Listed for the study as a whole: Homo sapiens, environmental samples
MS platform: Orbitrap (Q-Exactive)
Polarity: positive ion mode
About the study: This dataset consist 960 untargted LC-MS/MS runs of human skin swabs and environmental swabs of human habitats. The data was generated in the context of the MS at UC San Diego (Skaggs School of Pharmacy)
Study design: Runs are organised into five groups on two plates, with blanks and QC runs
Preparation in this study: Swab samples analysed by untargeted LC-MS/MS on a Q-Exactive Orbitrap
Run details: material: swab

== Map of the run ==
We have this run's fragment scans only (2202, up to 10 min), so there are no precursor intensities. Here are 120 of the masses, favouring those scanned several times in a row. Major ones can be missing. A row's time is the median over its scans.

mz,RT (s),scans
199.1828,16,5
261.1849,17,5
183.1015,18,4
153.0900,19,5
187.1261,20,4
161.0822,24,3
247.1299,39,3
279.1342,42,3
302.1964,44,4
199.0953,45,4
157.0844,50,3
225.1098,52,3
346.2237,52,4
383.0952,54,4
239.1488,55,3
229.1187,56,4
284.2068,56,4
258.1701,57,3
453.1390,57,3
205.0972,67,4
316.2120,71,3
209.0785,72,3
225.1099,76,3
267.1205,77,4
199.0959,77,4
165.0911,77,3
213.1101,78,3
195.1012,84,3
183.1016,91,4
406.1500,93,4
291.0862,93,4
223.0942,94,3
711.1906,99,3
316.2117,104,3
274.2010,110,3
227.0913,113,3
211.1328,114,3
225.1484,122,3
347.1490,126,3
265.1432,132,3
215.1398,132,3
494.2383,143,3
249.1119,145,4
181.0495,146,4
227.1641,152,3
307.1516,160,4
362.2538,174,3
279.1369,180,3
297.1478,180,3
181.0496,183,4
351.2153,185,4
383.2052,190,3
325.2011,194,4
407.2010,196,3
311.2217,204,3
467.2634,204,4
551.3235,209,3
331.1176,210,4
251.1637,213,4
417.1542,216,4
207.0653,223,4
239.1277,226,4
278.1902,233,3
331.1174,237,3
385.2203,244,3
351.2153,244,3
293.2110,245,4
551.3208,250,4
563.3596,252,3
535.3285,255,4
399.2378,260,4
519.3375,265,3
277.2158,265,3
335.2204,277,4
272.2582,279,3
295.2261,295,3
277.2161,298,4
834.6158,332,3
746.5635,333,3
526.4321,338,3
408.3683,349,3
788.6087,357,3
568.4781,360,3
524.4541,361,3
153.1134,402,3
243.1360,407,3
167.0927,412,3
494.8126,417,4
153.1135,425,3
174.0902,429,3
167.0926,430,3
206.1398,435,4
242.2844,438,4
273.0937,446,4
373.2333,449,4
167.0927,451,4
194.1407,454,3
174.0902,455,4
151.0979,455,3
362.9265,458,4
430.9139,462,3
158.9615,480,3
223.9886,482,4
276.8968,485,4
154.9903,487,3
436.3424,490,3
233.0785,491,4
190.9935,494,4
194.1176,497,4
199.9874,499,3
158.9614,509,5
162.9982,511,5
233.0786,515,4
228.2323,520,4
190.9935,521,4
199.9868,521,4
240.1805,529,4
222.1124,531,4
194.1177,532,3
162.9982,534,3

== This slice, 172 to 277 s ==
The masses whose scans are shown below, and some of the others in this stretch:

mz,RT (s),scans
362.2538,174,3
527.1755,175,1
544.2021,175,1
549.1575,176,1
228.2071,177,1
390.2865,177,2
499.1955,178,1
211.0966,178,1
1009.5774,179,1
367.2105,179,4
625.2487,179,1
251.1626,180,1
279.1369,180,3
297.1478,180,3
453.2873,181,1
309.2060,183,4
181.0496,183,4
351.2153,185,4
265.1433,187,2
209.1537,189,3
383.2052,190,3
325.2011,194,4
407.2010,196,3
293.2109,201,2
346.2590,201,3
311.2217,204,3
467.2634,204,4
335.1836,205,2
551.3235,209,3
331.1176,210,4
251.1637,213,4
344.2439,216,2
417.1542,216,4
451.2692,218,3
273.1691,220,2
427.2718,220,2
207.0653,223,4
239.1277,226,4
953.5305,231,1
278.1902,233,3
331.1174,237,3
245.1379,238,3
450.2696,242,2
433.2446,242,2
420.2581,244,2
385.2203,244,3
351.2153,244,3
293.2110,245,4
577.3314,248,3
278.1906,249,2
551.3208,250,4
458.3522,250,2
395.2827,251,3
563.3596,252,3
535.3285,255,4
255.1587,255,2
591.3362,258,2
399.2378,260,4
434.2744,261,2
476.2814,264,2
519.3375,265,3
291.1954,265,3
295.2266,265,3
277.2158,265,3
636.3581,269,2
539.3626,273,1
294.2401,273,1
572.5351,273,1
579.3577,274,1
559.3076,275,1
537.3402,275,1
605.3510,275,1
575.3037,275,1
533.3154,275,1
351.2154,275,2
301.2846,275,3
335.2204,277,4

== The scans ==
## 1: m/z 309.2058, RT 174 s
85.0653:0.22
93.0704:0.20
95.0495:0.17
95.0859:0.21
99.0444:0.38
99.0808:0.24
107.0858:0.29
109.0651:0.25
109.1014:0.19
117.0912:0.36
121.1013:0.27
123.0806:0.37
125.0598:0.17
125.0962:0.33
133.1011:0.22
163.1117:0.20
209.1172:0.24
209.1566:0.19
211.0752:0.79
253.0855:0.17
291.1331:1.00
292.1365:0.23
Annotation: Composition C18H29O4+; not identified further.
Peak formulas, by exact mass:
85.0653 = C5H9O+
93.0704 = C7H9+
95.0495 = C6H7O+
95.0859 = C7H11+
99.0444 = C5H7O2+
99.0808 = C6H11O+
107.0858 = C8H11+
109.0651 = C7H9O+
109.1014 = C8H13+
117.0912 = C6H13O2+
121.1013 = C9H13+
125.0598 = C7H9O2+
133.1011 = C10H13+
163.1117 = C11H15O+
209.1172 = C12H17O3+

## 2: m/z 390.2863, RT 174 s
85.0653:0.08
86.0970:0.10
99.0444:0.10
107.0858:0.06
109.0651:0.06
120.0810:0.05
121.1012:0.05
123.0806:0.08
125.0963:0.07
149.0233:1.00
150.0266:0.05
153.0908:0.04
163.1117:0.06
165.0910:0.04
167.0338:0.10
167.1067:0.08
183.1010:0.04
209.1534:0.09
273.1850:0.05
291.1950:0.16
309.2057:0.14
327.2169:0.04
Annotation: Low-mass fragments fit 163.1117 C11H15O+, 121.1012 C9H13+, 120.0810 C8H10N+, 109.0651 C7H9O+, 107.0858 C8H11+, 99.0444 C5H7O2+, 86.0970 C5H12N+, 85.0653 C5H9O+. No formula scored well. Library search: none.

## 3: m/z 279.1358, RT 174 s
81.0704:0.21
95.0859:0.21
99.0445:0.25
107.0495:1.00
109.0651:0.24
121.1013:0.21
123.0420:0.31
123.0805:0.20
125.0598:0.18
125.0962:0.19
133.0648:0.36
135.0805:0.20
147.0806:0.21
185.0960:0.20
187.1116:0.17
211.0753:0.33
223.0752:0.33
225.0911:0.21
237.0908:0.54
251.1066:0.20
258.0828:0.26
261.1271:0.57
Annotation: Low-mass fragments fit 125.0598 C7H9O2+, 121.1013 C9H13+, 109.0651 C7H9O+, 107.0495 C7H7O+, 99.0445 C5H7O2+, 95.0859 C7H11+, 81.0704 C6H9+. No formula scored well. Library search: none.

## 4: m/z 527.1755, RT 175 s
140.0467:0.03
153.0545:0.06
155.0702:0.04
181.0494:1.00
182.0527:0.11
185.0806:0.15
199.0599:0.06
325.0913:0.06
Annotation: [M+H]+ of C24H30O13; a weak lead is COc1cc(C(=O)OCC2OC(Oc3cc(OC)c(OC)c(OC)c3)C(O)C(O)C2O)cc(OC)c1O or something close to it. Likely class: Tannins.
Chance of each structure for C24H30O13 [M+H]+:
COc1cc(C(=O)OCC2OC(Oc3cc(OC)c(OC)c(OC)c3)C(O)C(O)C2O)cc(OC)c1O (0.12)
COc1cc(OC)c(OC2OC(COC(=O)c3cc(OC)c(O)c(OC)c3)C(O)C(O)C2O)c(OC)c1 (in silico) (0.04)
none of these (0.84)
Peak formulas, by exact mass:
153.0545 = C8H9O3+
155.0702 = C8H11O3+
181.0494 = C9H9O4+
185.0806 = C9H13O4+
199.0599 = C9H11O5+
325.0913 = C15H17O8+

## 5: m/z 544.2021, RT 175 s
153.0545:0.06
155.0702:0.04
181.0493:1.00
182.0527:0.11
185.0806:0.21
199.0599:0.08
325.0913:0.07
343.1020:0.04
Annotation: Comes out with scan 4, and together they fit one molecule, C24H30O13, as [M+H]+ there and [M+NH4]+ here. [M+NH4]+ of C24H30O13; a weak lead is COc1cc(C(=O)OCC2OC(Oc3cc(OC)c(OC)c(OC)c3)C(O)C(O)C2O)cc(OC)c1O or something close to it. Likely class: Tannins.
Chance of each structure for C24H30O13 [M+NH4]+:
COc1cc(C(=O)OCC2OC(Oc3cc(OC)c(OC)c(OC)c3)C(O)C(O)C2O)cc(OC)c1O (0.38)
none of these (0.62)
Peak formulas, by exact mass:
153.0545 = C8H9O3+
155.0702 = C8H11O3+
181.0493 = C9H9O4+
185.0806 = C9H13O4+
199.0599 = C9H11O5+
325.0913 = C15H17O8+
343.1020 = C15H19O9+

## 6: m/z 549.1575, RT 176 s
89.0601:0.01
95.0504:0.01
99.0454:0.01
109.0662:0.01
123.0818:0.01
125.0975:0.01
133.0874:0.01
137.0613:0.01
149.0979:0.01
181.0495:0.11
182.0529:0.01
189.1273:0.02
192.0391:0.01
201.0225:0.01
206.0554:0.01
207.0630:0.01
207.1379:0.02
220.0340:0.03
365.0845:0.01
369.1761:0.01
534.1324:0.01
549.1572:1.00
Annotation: Appears at about the same time as scan 4, and together they fit one molecule, C24H30O13, as [M+H]+ there and [M+Na]+ here. [M+Na]+ of C24H30O13; a weak lead is COc1cc(C(=O)OCC2OC(Oc3cc(OC)c(OC)c(OC)c3)C(O)C(O)C2O)cc(OC)c1O or something close to it. Likely class: Tannins.
Chance of each structure for C24H30O13 [M+Na]+:
COc1cc(C(=O)OCC2OC(Oc3cc(OC)c(OC)c(OC)c3)C(O)C(O)C2O)cc(OC)c1O (0.19)
COc1cc(OC)c(OC2OC(COC(=O)c3cc(OC)c(O)c(OC)c3)C(O)C(O)C2O)c(OC)c1 (in silico) (0.03)
none of these (0.78)
Peak formulas, by exact mass:
89.0601 = C4H9O2+
181.0495 = C9H9O4+
189.1273 = C13H17O+
206.0554 = C9H11NaO4+•
207.0630 = C9H12NaO4+
207.1379 = C13H19O2+
220.0340 = C9H9NaO5+•
365.0845 = C15H18NaO9+
549.1572 = C24H30NaO13+ precursor

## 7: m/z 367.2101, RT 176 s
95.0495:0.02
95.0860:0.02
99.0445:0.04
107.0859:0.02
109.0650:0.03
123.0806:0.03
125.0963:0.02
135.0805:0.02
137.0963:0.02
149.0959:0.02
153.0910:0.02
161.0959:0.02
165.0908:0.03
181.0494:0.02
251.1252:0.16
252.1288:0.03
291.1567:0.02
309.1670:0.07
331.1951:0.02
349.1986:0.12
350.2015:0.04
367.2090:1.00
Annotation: Tentative composition C18H32NaO6+. Another ion of the same compound would help confirm this.
Peak formulas, by exact mass:
95.0495 = C6H7O+
95.0860 = C7H11+
99.0445 = C5H7O2+
107.0859 = C8H11+
109.0650 = C7H9O+
137.0963 = C9H13O+
149.0959 = C10H13O+
153.0910 = C9H13O2+
161.0959 = C11H13O+
165.0908 = C10H13O2+
181.0494 = C9H9O4+
251.1252 = C12H20NaO4+
291.1567 = C15H24NaO4+
309.1670 = C15H26NaO5+
349.1986 = C18H30NaO5+
367.2090 = C18H32NaO6+ precursor

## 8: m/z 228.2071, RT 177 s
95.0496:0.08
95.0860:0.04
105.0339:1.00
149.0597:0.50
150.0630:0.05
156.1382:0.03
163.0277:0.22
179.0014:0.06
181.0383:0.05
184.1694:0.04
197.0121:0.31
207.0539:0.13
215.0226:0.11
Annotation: Tentative composition C12H26N3O+. This scan alone may not settle the call. Much of the strong signal is not assigned to this ion.

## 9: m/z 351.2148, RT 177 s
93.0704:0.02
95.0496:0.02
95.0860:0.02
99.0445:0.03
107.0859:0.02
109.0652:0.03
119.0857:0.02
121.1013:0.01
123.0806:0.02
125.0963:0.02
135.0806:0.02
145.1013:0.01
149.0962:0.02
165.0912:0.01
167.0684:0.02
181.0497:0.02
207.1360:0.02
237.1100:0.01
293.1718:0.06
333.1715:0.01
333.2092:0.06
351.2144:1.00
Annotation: C18H32NaO5+; most likely C18H32O5 as [M+Na]+. No structure assigned. This scan alone may not settle the call.
Chance of each structure for C18H32O5 [M+Na]+:
12-(5-ethyloxolan-2-yl)-7,12-dihydroxydodec-9-enoic acid, CCC1CCC(C(O)CC=CCC(O)CCCCCC(=O)O)O1 (0.11)
CCC(O)C1CC(O)C(CC=CCCCCCCCC(=O)O)O1 (0.04)
none of these (0.85)
Peak formulas, by exact mass:
93.0704 = C7H9+
95.0496 = C6H7O+
95.0860 = C7H11+
99.0445 = C5H7O2+
107.0859 = C8H11+
109.0652 = C7H9O+
119.0857 = C9H11+
121.1013 = C9H13+
145.1013 = C11H13+
149.0962 = C10H13O+
165.0912 = C10H13O2+
167.0684 = C7H12NaO3+
207.1360 = C11H20NaO2+
237.1100 = C11H18NaO4+
293.1718 = C15H26NaO4+
351.2144 = C18H32NaO5+ precursor

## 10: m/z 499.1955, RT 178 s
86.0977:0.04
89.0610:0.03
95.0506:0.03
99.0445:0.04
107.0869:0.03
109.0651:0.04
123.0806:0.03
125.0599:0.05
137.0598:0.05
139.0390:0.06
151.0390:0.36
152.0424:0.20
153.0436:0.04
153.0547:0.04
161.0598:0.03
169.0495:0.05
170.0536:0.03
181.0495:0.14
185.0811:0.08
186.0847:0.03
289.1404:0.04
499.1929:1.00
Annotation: Low-mass fragments fit 153.0547 C8H9O3+, 139.0390 C7H7O3+, 125.0599 C7H9O2+, 109.0651 C7H9O+, 99.0445 C5H7O2+. No formula scored well. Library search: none.

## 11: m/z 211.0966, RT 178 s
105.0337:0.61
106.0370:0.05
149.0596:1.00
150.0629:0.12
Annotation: Likely 2-(2-Hydroxyethoxy)ethyl benzoate, O=C(OCCOCCO)c1ccccc1 (C11H14O4, [M+H]+). Likely class: Benzene and substituted derivatives.
Chance of each structure for C11H14O4 [M+H]+:
2-(2-Hydroxyethoxy)ethyl benzoate, O=C(OCCOCCO)c1ccccc1 (0.76)
none of these (0.24)
Peak formulas, by exact mass:
105.0337 = C7H5O+ benzoyl
149.0596 = C9H9O2+ (*CCOC(=O)c1ccccc1)

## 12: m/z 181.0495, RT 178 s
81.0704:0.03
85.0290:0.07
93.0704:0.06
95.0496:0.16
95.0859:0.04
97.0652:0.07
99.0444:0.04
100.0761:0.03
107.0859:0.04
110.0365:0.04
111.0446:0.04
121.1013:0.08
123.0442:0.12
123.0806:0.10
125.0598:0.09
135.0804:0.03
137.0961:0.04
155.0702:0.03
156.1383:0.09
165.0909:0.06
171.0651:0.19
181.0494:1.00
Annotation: Composition C9H9O4+; not identified further. May be an in-source fragment.

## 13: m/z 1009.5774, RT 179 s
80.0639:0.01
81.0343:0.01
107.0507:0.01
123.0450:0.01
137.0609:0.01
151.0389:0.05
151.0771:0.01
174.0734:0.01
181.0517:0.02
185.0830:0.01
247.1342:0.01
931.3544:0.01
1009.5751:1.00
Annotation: Tentative composition C44H90NaO23+. Another ion of the same compound would help confirm this.

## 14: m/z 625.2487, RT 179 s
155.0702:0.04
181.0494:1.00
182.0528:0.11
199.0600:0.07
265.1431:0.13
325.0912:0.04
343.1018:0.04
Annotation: [M+H]+ of C30H40O14; a weak lead is COc1cc(C(=O)OCC2OC(OC3CC4(C)COC(C)(C3)C4(O)C=CC(C)=CC(=O)O)C(O)C(O)C2O)cc(OC)c1O or something close to it. Likely class: Tannins.
Peak formulas, by exact mass:
155.0702 = C8H11O3+
181.0494 = C9H9O4+
199.0600 = C9H11O5+
265.1431 = C15H21O4+
343.1018 = C15H19O9+

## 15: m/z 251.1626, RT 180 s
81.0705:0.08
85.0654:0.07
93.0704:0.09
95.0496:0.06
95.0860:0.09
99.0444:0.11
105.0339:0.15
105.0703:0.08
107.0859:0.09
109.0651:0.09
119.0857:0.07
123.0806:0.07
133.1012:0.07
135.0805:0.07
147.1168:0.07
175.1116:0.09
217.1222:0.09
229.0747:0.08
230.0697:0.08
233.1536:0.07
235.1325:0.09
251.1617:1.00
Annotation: Tentative composition C13H24NaO3+.
Peak formulas, by exact mass:
81.0705 = C6H9+
85.0654 = C5H9O+
93.0704 = C7H9+
95.0496 = C6H7O+
95.0860 = C7H11+
99.0444 = C5H7O2+
105.0703 = C8H9+
107.0859 = C8H11+
109.0651 = C7H9O+
119.0857 = C9H11+
133.1012 = C10H13+
147.1168 = C11H15+
251.1617 = C13H24NaO3+ precursor

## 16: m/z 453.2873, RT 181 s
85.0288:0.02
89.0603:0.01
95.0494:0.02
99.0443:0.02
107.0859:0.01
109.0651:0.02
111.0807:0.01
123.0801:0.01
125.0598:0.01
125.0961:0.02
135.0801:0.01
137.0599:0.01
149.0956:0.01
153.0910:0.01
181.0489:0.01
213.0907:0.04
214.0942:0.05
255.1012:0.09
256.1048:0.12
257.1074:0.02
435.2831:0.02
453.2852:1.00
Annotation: Low-mass fragments fit 125.0598 C7H9O2+, 111.0807 C7H11O+, 109.0651 C7H9O+, 107.0859 C8H11+, 99.0443 C5H7O2+, 95.0494 C6H7O+, 89.0603 C4H9O2+, 85.0288 C4H5O2+. No formula scored well. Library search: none.

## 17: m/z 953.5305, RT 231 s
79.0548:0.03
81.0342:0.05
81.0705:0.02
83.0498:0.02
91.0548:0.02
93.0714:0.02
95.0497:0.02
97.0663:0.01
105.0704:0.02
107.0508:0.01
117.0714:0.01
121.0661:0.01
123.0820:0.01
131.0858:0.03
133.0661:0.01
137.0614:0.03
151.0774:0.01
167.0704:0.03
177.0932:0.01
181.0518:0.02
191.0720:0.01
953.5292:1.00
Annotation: Tentative composition C46H81O20+.
Peak formulas, by exact mass:
79.0548 = C6H7+
81.0342 = C5H5O+
81.0705 = C6H9+
83.0498 = C5H7O+
91.0548 = C7H7+
95.0497 = C6H7O+
105.0704 = C8H9+
131.0858 = C10H11+
167.0704 = C9H11O3+
953.5292 = C46H81O20+ precursor

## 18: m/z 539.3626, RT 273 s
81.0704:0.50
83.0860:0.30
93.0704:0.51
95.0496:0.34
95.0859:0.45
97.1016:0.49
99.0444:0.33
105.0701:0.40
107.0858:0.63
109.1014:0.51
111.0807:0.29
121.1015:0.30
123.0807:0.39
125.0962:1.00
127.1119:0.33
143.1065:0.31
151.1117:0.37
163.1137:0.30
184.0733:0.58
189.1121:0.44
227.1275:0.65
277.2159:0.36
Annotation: Candidate ion formulas, none certain: C27H57O6P2+ 0.79. Top candidate: [M+H]+ of C27H56O6P2. Assuming C27H57O6P2+: assigned ions: 277.2159 C18H29O2+, 151.1117 C10H15O+, 143.1065 C8H15O2+, 127.1119 C8H15O+, 121.1015 C9H13+, 111.0807 C7H11O+, 109.1014 C8H13+, 107.0858 C8H11+, 105.0701 C8H9+, 99.0444 C5H7O2+, 97.1016 C7H13+, 95.0859 C7H11+, 95.0496 C6H7O+, 93.0704 C7H9+, 83.0860 C6H11+, 81.0704 C6H9+. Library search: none.

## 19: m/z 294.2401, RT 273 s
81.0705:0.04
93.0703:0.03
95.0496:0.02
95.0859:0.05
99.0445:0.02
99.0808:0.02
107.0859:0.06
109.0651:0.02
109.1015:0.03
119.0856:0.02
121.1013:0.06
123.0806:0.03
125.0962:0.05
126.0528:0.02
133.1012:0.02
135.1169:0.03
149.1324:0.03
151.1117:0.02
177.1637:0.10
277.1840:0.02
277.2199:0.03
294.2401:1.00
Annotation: Low-mass fragments fit 99.0808 C6H11O+, 93.0703 C7H9+, 81.0705 C6H9+. No formula scored well. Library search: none.

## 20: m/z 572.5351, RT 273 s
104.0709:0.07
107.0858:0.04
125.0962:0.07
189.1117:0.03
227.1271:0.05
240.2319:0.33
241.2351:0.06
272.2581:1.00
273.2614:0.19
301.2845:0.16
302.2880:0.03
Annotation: Low-mass fragments fit 104.0709 C4H10NO2+. No formula scored well. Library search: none.

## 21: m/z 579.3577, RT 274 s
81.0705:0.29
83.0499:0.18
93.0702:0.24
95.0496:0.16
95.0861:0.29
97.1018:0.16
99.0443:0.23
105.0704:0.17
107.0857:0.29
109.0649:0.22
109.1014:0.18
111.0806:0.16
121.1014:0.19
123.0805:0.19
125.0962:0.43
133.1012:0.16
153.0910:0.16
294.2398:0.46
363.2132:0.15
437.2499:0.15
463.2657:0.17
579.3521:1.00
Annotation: Tentative composition C28H52NO11+. What was isolated is the M+1 isotope of that ion.

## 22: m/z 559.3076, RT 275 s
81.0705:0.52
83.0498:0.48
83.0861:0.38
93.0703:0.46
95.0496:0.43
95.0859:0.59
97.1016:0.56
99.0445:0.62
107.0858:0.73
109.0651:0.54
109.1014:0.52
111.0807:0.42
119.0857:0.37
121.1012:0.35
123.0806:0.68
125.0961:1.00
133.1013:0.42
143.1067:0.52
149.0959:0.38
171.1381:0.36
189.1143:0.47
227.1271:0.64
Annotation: Low-mass fragments fit 171.1381 C10H19O2+, 149.0959 C10H13O+, 143.1067 C8H15O2+, 133.1013 C10H13+, 121.1012 C9H13+, 119.0857 C9H11+, 111.0807 C7H11O+, 109.1014 C8H13+, 109.0651 C7H9O+, 107.0858 C8H11+, 99.0445 C5H7O2+, 97.1016 C7H13+, 95.0859 C7H11+, 95.0496 C6H7O+, 93.0703 C7H9+, 83.0861 C6H11+, 83.0498 C5H7O+, 81.0705 C6H9+. Candidate ion formulas, none certain: C23H47N2O13+ 0.17. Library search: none.

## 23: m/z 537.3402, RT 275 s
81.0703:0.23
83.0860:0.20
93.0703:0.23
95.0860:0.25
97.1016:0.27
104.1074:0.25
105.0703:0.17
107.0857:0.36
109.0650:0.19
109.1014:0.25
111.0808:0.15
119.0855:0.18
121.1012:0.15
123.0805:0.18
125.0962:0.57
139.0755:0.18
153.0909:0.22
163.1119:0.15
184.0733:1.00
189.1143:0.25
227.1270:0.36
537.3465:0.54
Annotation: Low-mass fragments fit 163.1119 C11H15O+, 121.1012 C9H13+, 119.0855 C9H11+, 111.0808 C7H11O+, 109.1014 C8H13+, 109.0650 C7H9O+, 107.0857 C8H11+, 105.0703 C8H9+, 104.1074 C5H14NO+, 97.1016 C7H13+, 95.0860 C7H11+, 93.0703 C7H9+, 83.0860 C6H11+, 81.0703 C6H9+. No formula scored well. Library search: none.

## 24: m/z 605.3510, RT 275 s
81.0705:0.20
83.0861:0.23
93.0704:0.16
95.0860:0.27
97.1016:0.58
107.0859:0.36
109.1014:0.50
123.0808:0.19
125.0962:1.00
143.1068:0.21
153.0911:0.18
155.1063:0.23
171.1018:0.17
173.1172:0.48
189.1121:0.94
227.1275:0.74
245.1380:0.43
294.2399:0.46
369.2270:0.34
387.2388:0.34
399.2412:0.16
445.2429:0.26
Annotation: Tentative composition C30H53O12+.
Peak formulas, by exact mass:
81.0705 = C6H9+
83.0861 = C6H11+
93.0704 = C7H9+
95.0860 = C7H11+
97.1016 = C7H13+
107.0859 = C8H11+
109.1014 = C8H13+
143.1068 = C8H15O2+
153.0911 = C9H13O2+
155.1063 = C9H15O2+
171.1018 = C9H15O3+
173.1172 = C9H17O3+
189.1121 = C9H17O4+
227.1275 = C12H19O4+
245.1380 = C12H21O5+
369.2270 = C20H33O6+
387.2388 = C20H35O7+
445.2429 = C22H37O9+

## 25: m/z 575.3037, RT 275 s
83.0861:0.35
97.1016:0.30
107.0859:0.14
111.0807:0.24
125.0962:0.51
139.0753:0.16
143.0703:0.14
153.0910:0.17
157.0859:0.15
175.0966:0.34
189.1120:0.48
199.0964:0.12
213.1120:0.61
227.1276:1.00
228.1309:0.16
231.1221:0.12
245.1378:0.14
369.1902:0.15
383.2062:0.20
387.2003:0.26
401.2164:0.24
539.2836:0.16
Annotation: Tentative composition C28H47O12+.
Peak formulas, by exact mass:
83.0861 = C6H11+
97.1016 = C7H13+
107.0859 = C8H11+
111.0807 = C7H11O+
139.0753 = C8H11O2+
143.0703 = C7H11O3+
153.0910 = C9H13O2+
157.0859 = C8H13O3+
175.0966 = C8H15O4+
189.1120 = C9H17O4+
199.0964 = C10H15O4+
213.1120 = C11H17O4+
227.1276 = C12H19O4+
231.1221 = C11H19O5+
245.1378 = C12H21O5+
369.1902 = C19H29O7+
383.2062 = C20H31O7+
387.2003 = C19H31O8+
401.2164 = C20H33O8+
539.2836 = C28H43O10+

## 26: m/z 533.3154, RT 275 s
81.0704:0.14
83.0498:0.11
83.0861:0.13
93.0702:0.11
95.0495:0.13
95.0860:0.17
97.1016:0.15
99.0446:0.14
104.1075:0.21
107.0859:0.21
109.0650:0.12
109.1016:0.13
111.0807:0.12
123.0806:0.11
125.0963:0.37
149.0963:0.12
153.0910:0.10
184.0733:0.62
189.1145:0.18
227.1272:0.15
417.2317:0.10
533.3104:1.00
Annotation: Low-mass fragments fit 149.0963 C10H13O+, 111.0807 C7H11O+, 109.1016 C8H13+, 109.0650 C7H9O+, 107.0859 C8H11+, 104.1075 C5H14NO+, 99.0446 C5H7O2+, 97.1016 C7H13+, 95.0860 C7H11+, 95.0495 C6H7O+, 93.0702 C7H9+, 83.0861 C6H11+, 83.0498 C5H7O+, 81.0704 C6H9+. Candidate ion formulas, none certain: C28H45N4O4S+ 0.16. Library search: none.

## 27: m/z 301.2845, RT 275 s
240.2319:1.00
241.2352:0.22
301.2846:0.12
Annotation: Likely lauramidopropyl dimethylamine oxide, CCCCCCCCCCCC(=O)NCCC[N+](C)(C)[O-] or a close isomer (C17H36N2O2, [M+H]+). Likely class: Fatty Acyls.
Peak formulas, by exact mass:
240.2319 = C15H30NO+
301.2846 = C17H37N2O2+ precursor

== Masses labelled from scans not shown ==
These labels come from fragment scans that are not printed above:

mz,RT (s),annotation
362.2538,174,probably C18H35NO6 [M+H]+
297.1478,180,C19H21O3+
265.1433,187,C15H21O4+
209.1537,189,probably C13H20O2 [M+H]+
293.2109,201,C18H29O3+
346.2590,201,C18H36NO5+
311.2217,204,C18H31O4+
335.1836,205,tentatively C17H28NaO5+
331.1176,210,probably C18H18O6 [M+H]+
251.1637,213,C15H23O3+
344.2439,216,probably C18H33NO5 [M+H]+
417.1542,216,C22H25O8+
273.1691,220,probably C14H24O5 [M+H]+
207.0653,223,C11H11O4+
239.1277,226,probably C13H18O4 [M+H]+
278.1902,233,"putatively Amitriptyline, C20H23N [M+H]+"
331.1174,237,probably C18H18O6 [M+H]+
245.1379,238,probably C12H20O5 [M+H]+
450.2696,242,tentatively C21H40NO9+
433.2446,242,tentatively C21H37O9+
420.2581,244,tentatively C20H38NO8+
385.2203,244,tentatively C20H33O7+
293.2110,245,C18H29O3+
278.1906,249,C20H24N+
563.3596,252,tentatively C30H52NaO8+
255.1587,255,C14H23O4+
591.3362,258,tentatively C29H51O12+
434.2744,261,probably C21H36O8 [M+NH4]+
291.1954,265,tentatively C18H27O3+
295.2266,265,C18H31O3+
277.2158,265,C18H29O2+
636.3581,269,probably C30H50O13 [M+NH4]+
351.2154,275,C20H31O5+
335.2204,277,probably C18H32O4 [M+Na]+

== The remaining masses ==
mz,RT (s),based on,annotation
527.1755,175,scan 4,"tentatively COc1cc(C(=O)OCC2OC(Oc3cc(OC)c(OC)c(OC)c3)C(O)C(O)C2O)cc(OC)c1O or an isomer, C24H30O13 [M+H]+"
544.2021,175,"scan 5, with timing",probably [M+NH4]+ of the molecule that gives 527.1755 (C24H30O13)
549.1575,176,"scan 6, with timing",probably [M+Na]+ of the molecule that gives 527.1755 (C24H30O13)
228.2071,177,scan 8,tentatively C12H26N3O+ (the spectrum may be mixed)
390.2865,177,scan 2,unlabelled
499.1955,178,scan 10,unlabelled
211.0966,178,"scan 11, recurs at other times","likely 2-(2-Hydroxyethoxy)ethyl benzoate, C11H14O4 [M+H]+, usually a lab contaminant (perhaps background, or a peak's tail)"
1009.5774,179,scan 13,tentatively C44H90NaO23+
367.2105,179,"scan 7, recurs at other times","tentatively C18H32NaO6+ (perhaps background, or a peak's tail)"
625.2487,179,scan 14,"tentatively COc1cc(C(=O)OCC2OC(OC3CC4(C)COC(C)(C3)C4(O)C=CC(C)=CC(=O)O)C(O)C(O)C2O)cc(OC)c1O or an isomer, C30H40O14 [M+H]+"
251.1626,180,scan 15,tentatively C13H24NaO3+
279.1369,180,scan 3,unlabelled
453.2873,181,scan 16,unlabelled
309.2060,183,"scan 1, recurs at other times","C18H29O4+ (perhaps background, or a peak's tail)"
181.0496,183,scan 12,probably C9H9O4+
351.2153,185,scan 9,probably C18H32O5 [M+Na]+
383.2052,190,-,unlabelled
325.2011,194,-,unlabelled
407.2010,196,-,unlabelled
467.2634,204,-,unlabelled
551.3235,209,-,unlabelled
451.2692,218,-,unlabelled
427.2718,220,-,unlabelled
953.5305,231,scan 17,tentatively C46H81O20+
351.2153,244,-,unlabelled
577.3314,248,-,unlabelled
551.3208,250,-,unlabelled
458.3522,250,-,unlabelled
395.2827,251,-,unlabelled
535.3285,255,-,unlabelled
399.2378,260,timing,probably [M+H-H2O]+ of the molecule that gives 434.2744 (C21H36O8)
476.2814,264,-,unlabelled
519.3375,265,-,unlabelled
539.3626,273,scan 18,unlabelled
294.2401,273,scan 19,unlabelled
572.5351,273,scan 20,unlabelled
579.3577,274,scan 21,perhaps an isotope peak of C28H52NO11+
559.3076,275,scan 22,unlabelled
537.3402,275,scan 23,unlabelled
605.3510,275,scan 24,tentatively C30H53O12+
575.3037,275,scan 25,tentatively C28H47O12+
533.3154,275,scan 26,unlabelled
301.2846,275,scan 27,"likely lauramidopropyl dimethylamine oxide or an isomer, C17H36N2O2 [M+H]+, usually a lab contaminant"

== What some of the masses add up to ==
- At 175 s, 3 masses probably come from one molecule, tentatively COc1cc(C(=O)OCC2OC(Oc3cc(OC)c(OC)c(OC)c3)C(O)C(O)C2O)cc(OC)c1O or an isomer (C24H30O13): 527.1755 [M+H]+, 549.1575 [M+Na]+ and 544.2021 [M+NH4]+.
- At 261 s, 2 masses probably come from one molecule, C21H36O8: 434.2744 [M+NH4]+ and 399.2378 [M+H-H2O]+.